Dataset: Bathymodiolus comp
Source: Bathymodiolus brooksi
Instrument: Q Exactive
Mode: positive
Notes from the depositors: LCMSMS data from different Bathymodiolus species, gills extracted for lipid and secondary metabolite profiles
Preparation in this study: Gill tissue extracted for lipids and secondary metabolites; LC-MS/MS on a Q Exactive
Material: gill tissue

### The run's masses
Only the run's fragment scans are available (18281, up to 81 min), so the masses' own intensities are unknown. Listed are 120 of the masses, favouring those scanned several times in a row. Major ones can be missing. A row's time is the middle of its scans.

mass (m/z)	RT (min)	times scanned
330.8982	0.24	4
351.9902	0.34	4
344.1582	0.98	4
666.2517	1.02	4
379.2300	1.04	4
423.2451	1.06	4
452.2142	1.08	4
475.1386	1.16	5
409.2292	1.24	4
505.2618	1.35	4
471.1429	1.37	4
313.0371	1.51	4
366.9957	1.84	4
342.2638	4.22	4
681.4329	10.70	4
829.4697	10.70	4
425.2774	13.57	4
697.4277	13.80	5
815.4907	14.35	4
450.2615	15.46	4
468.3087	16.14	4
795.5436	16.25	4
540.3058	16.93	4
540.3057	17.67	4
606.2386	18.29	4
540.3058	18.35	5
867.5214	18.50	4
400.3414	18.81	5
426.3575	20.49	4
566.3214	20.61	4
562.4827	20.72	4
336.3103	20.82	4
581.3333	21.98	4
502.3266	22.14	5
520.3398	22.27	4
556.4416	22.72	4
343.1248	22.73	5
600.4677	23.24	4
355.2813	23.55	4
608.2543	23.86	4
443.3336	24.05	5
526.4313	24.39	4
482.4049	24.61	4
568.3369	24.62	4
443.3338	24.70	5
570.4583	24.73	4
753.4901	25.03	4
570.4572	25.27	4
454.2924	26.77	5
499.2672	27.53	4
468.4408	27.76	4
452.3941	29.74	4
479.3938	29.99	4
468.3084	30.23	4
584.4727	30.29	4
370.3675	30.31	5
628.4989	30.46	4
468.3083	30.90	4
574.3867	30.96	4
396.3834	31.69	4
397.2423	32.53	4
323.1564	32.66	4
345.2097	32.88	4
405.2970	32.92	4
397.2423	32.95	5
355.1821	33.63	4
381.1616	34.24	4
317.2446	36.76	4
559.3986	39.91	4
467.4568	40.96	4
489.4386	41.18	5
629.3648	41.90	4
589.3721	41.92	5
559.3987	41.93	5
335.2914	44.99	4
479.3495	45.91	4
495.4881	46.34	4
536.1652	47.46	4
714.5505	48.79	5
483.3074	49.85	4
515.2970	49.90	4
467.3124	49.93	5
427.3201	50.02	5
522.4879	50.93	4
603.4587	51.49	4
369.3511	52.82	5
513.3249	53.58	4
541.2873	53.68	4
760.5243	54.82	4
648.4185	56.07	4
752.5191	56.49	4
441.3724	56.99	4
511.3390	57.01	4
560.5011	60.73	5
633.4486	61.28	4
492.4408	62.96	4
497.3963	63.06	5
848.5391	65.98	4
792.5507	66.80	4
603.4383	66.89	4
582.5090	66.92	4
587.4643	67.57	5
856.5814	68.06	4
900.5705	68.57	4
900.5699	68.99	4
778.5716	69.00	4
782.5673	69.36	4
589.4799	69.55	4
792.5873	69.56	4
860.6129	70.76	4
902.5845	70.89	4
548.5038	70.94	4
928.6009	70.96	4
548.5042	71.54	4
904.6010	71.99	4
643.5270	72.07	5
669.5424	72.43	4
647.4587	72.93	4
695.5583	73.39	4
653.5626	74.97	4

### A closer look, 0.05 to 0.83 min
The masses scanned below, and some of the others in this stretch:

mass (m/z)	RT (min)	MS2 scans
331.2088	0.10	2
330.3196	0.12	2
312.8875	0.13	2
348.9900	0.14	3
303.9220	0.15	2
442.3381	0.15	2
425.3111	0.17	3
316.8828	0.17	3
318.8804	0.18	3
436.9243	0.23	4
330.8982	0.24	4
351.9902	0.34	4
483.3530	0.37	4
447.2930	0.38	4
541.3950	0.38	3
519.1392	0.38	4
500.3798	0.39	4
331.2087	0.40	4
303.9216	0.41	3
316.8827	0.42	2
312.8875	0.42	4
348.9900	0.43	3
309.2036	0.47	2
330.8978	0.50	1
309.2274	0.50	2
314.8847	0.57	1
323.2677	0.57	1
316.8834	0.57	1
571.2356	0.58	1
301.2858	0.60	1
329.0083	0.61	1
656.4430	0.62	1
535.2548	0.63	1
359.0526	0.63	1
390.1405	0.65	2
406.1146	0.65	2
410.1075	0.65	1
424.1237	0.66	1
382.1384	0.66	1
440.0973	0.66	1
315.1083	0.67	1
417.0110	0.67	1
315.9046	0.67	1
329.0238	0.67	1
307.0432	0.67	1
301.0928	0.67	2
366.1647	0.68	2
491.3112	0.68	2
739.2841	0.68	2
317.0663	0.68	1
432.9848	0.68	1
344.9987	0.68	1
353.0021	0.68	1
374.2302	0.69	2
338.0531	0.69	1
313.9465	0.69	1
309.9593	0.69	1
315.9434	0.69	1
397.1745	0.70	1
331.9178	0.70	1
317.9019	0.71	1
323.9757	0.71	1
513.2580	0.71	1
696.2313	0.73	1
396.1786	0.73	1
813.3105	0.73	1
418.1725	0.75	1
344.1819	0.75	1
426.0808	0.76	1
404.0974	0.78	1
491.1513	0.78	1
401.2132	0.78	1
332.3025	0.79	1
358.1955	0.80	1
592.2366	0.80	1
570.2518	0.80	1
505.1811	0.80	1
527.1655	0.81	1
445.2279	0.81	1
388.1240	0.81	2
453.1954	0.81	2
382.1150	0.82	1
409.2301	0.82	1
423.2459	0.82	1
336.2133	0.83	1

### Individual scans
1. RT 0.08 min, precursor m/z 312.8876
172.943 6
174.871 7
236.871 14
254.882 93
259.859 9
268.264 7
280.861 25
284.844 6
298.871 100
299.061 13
Likely inorganic or metal-containing ion. Estimated probability 0.80.

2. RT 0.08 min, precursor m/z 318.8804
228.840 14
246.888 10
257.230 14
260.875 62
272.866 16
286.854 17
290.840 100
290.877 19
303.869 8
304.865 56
Likely inorganic or metal-containing ion. Estimated probability 0.80.

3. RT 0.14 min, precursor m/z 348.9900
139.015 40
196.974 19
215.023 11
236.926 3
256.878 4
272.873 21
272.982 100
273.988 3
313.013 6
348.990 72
C9H18Cl3O4P, seen as [M+Na]+. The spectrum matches Tris(1-chloro-2-propyl)phosphate, CC(CCl)OP(=O)(OC(C)CCl)OC(C)CCl (MSI level 2). Belongs to Organic acids and derivatives > Organic phosphoric acids and derivatives.
Annotated peaks:
  196.974 = C3H8ClNaO4P+
  348.990 = C9H18Cl3NaO4P+ (precursor)

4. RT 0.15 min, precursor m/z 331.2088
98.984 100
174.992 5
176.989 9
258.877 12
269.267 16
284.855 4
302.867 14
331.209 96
Likely formula C15H32O6 ([M+Na]+, ion C15H32NaO6+). Estimated probability 0.93. Class: Organooxygen compounds. This ion alone may not settle the call.

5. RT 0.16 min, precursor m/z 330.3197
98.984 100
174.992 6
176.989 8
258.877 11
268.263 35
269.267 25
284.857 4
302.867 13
Best ion formula, uncertain: C19H41N2O2+. The selected precursor is its M+1 isotope peak.

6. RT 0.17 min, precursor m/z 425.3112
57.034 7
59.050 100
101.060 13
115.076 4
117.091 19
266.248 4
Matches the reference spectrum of PPG (7). Formula C21H44O8, ion [M+H]+, structure C(C)(COC(C)COC(C)CO)OCC(C)OCC(C)OCC(C)OCC(C)O. Stereochemistry is not determined. Belongs to Organic oxygen compounds > Organooxygen compounds.
Annotated peaks:
  57.034 = C3H5O+
  59.050 = C3H7O+
  115.076 = C6H11O2+
  117.091 = C6H13O2+

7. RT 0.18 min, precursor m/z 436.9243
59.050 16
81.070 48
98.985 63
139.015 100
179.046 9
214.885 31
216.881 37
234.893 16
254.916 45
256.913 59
Likely inorganic or metal-containing ion. Estimated probability 0.80.

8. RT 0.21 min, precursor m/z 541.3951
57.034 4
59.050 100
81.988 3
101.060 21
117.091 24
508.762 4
PPG (9), CC(O)COC(C)COC(C)COC(C)COC(C)COC(C)COC(C)COC(C)COC(C)CO or a close isomer (C27H56O10, [M+H]+). Estimated probability 0.92. Class: Organooxygen compounds.
Annotated peaks:
  57.034 = C3H5O+
  59.050 = C3H7O+
  101.060 = C5H9O2+
  117.091 = C6H13O2+
Candidates for C27H56O10 [M+H]+, with the chance of each:
  PPG (9), CC(O)COC(C)COC(C)COC(C)COC(C)COC(C)COC(C)COC(C)COC(C)CO, p=0.47
  something else, p=0.53

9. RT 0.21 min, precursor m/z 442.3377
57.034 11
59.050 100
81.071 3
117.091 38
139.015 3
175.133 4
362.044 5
Likely PPG (7), CC(O)COC(C)COC(C)COC(C)COC(C)COC(C)COC(C)CO (C21H44O8, [M+NH4]+). Estimated probability 0.83. Class: Organooxygen compounds.
Annotated peaks:
  57.034 = C3H5O+
  59.050 = C3H7O+
  117.091 = C6H13O2+
  175.133 = C9H19O3+
Candidates for C21H44O8 [M+NH4]+, with the chance of each:
  PPG (7), CC(O)COC(C)COC(C)COC(C)COC(C)COC(C)COC(C)CO, p=0.83
  CC(O)COCC(C)OCC(C)OCC(C)OCC(C)OCC(C)OCC(C)O, p=0.03
  something else, p=0.14

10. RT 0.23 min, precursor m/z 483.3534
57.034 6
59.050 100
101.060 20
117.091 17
PPG (8), C24H50O9, [M+H]+, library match (level 2). SMILES CC(O)COC(C)COC(C)COC(C)COC(C)COC(C)COC(C)COC(C)CO. Class: Organooxygen compounds.
Annotated peaks:
  57.034 = C3H5O+
  59.050 = C3H7O+
  117.091 = C6H13O2+

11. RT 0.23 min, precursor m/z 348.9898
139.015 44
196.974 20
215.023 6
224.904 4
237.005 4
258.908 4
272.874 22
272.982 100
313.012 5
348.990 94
[M+Na]+ of C9H18Cl3O4P; probably Tris(1-chloro-2-propyl)phosphate, CC(CCl)OP(=O)(OC(C)CCl)OC(C)CCl or a near isomer. Estimated probability 0.81. Class: Organic phosphoric acids and derivatives.
Annotated peaks:
  224.904 = C3H5Cl3O3P+
  272.982 = C6H13Cl2NaO4P+ (C3H5Cl lost)
  348.990 = C9H18Cl3NaO4P+ (precursor)
Candidates for C9H18Cl3O4P [M+Na]+, with the chance of each:
  Tris(1-chloro-2-propyl)phosphate, CC(CCl)OP(=O)(OC(C)CCl)OC(C)CCl, p=0.49
  Tris(3-chloropropyl) phosphate, O=P(OCCCCl)(OCCCCl)OCCCCl, p=0.07
  Tris(2-chloropropyl) phosphate, CC(Cl)COP(=O)(OCC(C)Cl)OCC(C)Cl, p=0.06
  bis(1-chloropropan-2-yl) 2-chloropropyl phosphate, CC(Cl)COP(=O)(OC(C)CCl)OC(C)CCl, p=0.06
  something else, p=0.32

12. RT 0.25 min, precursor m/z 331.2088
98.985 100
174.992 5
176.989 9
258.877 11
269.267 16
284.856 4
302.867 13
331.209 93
Likely formula C15H32O6 ([M+Na]+, ion C15H32NaO6+). Estimated probability 0.92. Class: Organooxygen compounds. This ion alone may not settle the call.

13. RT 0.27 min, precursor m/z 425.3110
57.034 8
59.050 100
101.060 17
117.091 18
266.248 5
PPG (7), CC(O)COC(C)COC(C)COC(C)COC(C)COC(C)COC(C)CO or a close isomer (C21H44O8, [M+H]+). Estimated probability 0.95. Class: Organooxygen compounds.
Annotated peaks:
  57.034 = C3H5O+
  59.050 = C3H7O+
  101.060 = C5H9O2+
  117.091 = C6H13O2+
Candidates for C21H44O8 [M+H]+, with the chance of each:
  PPG (7), CC(O)COC(C)COC(C)COC(C)COC(C)COC(C)COC(C)CO, p=0.49
  something else, p=0.51

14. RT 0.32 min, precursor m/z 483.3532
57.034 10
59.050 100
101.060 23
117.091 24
PPG (8), CC(O)COC(C)COC(C)COC(C)COC(C)COC(C)COC(C)COC(C)CO or a close isomer (C24H50O9, [M+H]+). Estimated probability 0.96. Class: Organooxygen compounds.
Annotated peaks:
  57.034 = C3H5O+
  59.050 = C3H7O+
  101.060 = C5H9O2+
  117.091 = C6H13O2+
Candidates for C24H50O9 [M+H]+, with the chance of each:
  PPG (8), CC(O)COC(C)COC(C)COC(C)COC(C)COC(C)COC(C)COC(C)CO, p=0.44
  something else, p=0.56

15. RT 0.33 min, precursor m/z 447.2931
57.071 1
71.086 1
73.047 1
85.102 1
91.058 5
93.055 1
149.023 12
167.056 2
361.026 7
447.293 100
Ion formula C21H44NaO8+; adduct and structure open. This ion alone may not settle the call.

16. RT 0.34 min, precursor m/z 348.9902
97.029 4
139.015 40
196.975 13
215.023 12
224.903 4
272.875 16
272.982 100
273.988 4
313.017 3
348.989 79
Putatively Tris(1-chloro-2-propyl)phosphate (C9H18Cl3O4P, [M+Na]+): CC(CCl)OP(=O)(OC(C)CCl)OC(C)CCl. Class: Organic acids and derivatives / Organic phosphoric acids and derivatives.

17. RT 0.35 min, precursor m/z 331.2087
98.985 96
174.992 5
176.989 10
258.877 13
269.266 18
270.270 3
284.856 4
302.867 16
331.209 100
Likely formula C15H32O6 ([M+Na]+, ion C15H32NaO6+). Estimated probability 0.93. Class: Organooxygen compounds. This ion alone may not settle the call.

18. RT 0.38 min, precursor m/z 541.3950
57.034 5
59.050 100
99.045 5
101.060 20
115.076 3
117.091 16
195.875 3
PPG (9), CC(O)COC(C)COC(C)COC(C)COC(C)COC(C)COC(C)COC(C)COC(C)CO or a close isomer (C27H56O10, [M+H]+). Estimated probability 0.92. Class: Organooxygen compounds.
Annotated peaks:
  57.034 = C3H5O+
  59.050 = C3H7O+
  99.045 = C5H7O2+
  101.060 = C5H9O2+
  117.091 = C6H13O2+
Candidates for C27H56O10 [M+H]+, with the chance of each:
  PPG (9), CC(O)COC(C)COC(C)COC(C)COC(C)COC(C)COC(C)COC(C)COC(C)CO, p=0.47
  something else, p=0.53

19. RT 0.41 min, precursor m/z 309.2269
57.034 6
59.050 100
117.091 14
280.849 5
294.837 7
Likely formula C15H32O6 ([M+H]+, ion C15H33O6+). Estimated probability 0.98. Class: Organooxygen compounds.
Annotated peaks:
  57.034 = C3H5O+
  59.050 = C3H7O+
  117.091 = C6H13O2+
Candidates for C15H32O6 [M+H]+, with the chance of each:
  PPG (5), CC(O)COC(C)COC(C)COC(C)COC(C)CO, p=0.28
  CC(O)COCC(C)OC(C)COCC(C)OC(C)CO, p=0.08
  CC(O)COC(C)COCC(C)OCC(C)OCC(C)O, p=0.04
  OCCCOCCCOCCCOCCCOCCCO, p=0.03
  something else, p=0.57

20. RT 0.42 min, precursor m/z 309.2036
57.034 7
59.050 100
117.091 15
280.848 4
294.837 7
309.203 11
Best ion formula, uncertain: C16H30NaO4+. The call may need more than this one scan. Estimated probability 0.73.
Annotated peaks:
  57.034 = C3H5O+
  59.050 = C3H7O+
  117.091 = C6H13O2+
  309.203 = C16H30NaO4+ (precursor)
Candidates for C16H30O4 [M+Na]+, with the chance of each:
  2,2,4-Trimethyl-1,3-pentadienol diisobutyrate, CC(C)C(=O)OCC(C)(C)C(OC(=O)C(C)C)C(C)C, p=0.43
  (3-butanoyloxy-2,2,4-trimethylpentyl) butanoate, CCCC(=O)OCC(C)(C)C(OC(=O)CCC)C(C)C, p=0.04
  2,4,4-trimethylpentane-1,3-diyl bis(2-methylpropanoate), CC(C)C(=O)OCC(C)C(OC(=O)C(C)C)C(C)(C)C, p=0.04
  something else, p=0.49

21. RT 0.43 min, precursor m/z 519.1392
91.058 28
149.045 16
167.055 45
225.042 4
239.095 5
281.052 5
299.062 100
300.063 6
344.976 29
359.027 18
Likely siloxane background ion. Estimated probability 0.95.

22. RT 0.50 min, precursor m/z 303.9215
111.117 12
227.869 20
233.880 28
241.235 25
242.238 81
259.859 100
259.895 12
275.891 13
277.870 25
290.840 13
Likely inorganic or metal-containing ion. Estimated probability 0.80.

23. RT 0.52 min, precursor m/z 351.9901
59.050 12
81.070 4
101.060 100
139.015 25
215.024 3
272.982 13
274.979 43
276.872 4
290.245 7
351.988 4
Fragments with one fitting formula: 101.060 C5H9O2+, 59.050 C3H7O+. No confident formula. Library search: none.

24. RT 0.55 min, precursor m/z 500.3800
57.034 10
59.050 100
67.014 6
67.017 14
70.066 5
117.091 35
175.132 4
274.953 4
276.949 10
Tentatively PPG (8), CC(O)COC(C)COC(C)COC(C)COC(C)COC(C)COC(C)COC(C)CO (C24H50O9, [M+NH4]+). Estimated probability 0.70. Class: Organooxygen compounds.
Annotated peaks:
  57.034 = C3H5O+
  59.050 = C3H7O+
  67.017 = C4H3O+
  117.091 = C6H13O2+
  175.132 = C9H19O3+
Candidates for C24H50O9 [M+NH4]+, with the chance of each:
  PPG (8), CC(O)COC(C)COC(C)COC(C)COC(C)COC(C)COC(C)COC(C)CO, p=0.70
  CC(O)COC(C)COC(C)COC(C)COCC(C)OCC(C)OCC(C)OCC(C)O, p=0.06
  something else, p=0.24

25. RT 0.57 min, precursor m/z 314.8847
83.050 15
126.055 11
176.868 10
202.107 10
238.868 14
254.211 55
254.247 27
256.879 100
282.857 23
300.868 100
Likely inorganic or metal-containing ion. Estimated probability 0.80.

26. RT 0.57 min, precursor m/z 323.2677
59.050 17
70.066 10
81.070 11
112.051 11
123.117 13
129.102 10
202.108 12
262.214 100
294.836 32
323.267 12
Fragments with one fitting formula: 129.102 C6H13N2O+, 123.117 C9H15+, 112.051 C4H6N3O+, 81.070 C6H9+, 70.066 C4H8N+. No confident formula. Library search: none.

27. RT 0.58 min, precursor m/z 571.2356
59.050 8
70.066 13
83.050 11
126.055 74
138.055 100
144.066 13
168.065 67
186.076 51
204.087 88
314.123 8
Fragments with one fitting formula: 144.066 C6H10NO3+, 138.055 C7H8NO2+, 126.055 C6H8NO2+, 83.050 C5H7O+, 70.066 C4H8N+, 59.050 C3H7O+. No confident formula. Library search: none.

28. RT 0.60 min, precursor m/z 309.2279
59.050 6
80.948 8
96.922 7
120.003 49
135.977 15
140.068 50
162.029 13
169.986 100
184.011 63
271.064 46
Ion formula C15H33O6+; adduct and structure open. This scan alone may not settle the call. Much of the strong signal is not assigned to this ion.

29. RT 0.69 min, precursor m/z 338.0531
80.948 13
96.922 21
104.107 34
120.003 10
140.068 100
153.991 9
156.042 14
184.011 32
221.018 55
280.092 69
Fragments with one fitting formula: 104.107 C5H14NO+. No confident formula. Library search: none.

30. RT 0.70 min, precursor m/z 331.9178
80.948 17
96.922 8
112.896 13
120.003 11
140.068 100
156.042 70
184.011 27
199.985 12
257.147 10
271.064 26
Likely inorganic or metal-containing ion. This scan alone may not settle the call. Estimated probability 0.75.

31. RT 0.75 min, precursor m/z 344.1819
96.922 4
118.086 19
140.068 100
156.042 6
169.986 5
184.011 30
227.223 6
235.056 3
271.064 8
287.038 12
Best ion formula, uncertain: C15H26N3O6+. This scan alone may not settle the call.

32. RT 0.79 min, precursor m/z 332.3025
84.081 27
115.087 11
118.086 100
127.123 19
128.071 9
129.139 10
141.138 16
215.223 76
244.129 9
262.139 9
Fragments with one fitting formula: 129.139 C7H17N2+, 128.071 C6H10NO2+, 127.123 C7H15N2+, 118.086 C5H12NO2+, 115.087 C5H11N2O+, 84.081 C5H10N+. No confident formula. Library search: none.

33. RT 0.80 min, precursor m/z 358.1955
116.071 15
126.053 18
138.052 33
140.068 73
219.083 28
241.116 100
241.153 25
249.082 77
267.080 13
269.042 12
Fragments with one fitting formula: 116.071 C5H10NO2+. No confident formula. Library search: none.

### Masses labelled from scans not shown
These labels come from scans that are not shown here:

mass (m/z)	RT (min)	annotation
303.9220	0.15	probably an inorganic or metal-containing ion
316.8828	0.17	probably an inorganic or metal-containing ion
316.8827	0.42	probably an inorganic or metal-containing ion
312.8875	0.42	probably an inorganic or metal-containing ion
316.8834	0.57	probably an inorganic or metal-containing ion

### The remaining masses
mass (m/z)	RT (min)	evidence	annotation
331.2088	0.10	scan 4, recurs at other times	probably C15H32O6 [M+Na]+ (perhaps background, or a peak's tail)
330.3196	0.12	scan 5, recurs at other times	perhaps an isotope peak of C19H41N2O2+ (perhaps background, or a peak's tail)
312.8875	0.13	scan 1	probably an inorganic or metal-containing ion
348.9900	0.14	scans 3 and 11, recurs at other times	putatively Tris(1-chloro-2-propyl)phosphate, C9H18Cl3O4P [M+Na]+, usually a lab contaminant (perhaps background, or a peak's tail)
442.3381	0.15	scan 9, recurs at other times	likely PPG (7), C21H44O8 [M+NH4]+, usually a lab contaminant (perhaps background, or a peak's tail)
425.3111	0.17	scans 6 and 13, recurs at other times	putatively PPG (7), C21H44O8 [M+H]+, usually a lab contaminant (perhaps background, or a peak's tail)
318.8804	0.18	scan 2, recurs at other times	probably an inorganic or metal-containing ion (perhaps background, or a peak's tail)
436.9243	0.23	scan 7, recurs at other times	probably an inorganic or metal-containing ion (perhaps background, or a peak's tail)
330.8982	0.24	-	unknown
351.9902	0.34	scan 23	unknown
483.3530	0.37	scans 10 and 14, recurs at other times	putatively PPG (8), C24H50O9 [M+H]+, usually a lab contaminant (perhaps background, or a peak's tail)
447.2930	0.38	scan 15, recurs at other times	probably C21H44NaO8+ (perhaps background, or a peak's tail)
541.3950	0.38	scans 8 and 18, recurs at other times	PPG (9) or an isomer, C27H56O10 [M+H]+, usually a lab contaminant (perhaps background, or a peak's tail)
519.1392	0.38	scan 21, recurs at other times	probably a siloxane background ion (perhaps background, or a peak's tail)
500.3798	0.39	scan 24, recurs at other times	tentatively PPG (8), C24H50O9 [M+NH4]+, usually a lab contaminant (perhaps background, or a peak's tail)
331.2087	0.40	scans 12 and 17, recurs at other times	probably C15H32O6 [M+Na]+ (perhaps background, or a peak's tail)
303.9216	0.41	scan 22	probably an inorganic or metal-containing ion
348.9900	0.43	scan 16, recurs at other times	putatively Tris(1-chloro-2-propyl)phosphate, C9H18Cl3O4P [M+Na]+, usually a lab contaminant (perhaps background, or a peak's tail)
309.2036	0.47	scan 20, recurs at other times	tentatively C16H30NaO4+ (perhaps background, or a peak's tail)
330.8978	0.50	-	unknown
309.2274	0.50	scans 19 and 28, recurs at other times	probably C15H32O6 [M+H]+ (perhaps background, or a peak's tail)
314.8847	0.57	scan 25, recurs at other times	probably an inorganic or metal-containing ion (perhaps background, or a peak's tail)
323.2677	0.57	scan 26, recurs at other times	unknown (perhaps background, or a peak's tail)
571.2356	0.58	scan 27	unknown
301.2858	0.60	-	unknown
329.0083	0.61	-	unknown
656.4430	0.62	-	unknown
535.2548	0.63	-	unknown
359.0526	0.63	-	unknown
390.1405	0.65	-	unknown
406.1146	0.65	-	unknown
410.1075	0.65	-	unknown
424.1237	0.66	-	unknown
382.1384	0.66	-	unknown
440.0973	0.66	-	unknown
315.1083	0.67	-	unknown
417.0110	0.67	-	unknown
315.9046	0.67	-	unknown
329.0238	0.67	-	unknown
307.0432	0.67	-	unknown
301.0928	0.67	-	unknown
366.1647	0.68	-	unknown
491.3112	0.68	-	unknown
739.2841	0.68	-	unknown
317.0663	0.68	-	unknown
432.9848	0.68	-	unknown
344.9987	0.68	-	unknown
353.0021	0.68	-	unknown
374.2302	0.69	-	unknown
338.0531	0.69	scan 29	unknown
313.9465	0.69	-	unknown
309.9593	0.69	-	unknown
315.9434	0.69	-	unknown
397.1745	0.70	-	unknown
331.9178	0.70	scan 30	probably an inorganic or metal-containing ion
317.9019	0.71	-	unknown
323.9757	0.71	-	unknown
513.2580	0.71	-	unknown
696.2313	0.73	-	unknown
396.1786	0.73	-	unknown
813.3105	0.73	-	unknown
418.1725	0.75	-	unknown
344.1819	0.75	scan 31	tentatively C15H26N3O6+
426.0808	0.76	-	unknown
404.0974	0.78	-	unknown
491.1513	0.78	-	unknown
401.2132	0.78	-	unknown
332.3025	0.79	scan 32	unknown
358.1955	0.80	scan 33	unknown
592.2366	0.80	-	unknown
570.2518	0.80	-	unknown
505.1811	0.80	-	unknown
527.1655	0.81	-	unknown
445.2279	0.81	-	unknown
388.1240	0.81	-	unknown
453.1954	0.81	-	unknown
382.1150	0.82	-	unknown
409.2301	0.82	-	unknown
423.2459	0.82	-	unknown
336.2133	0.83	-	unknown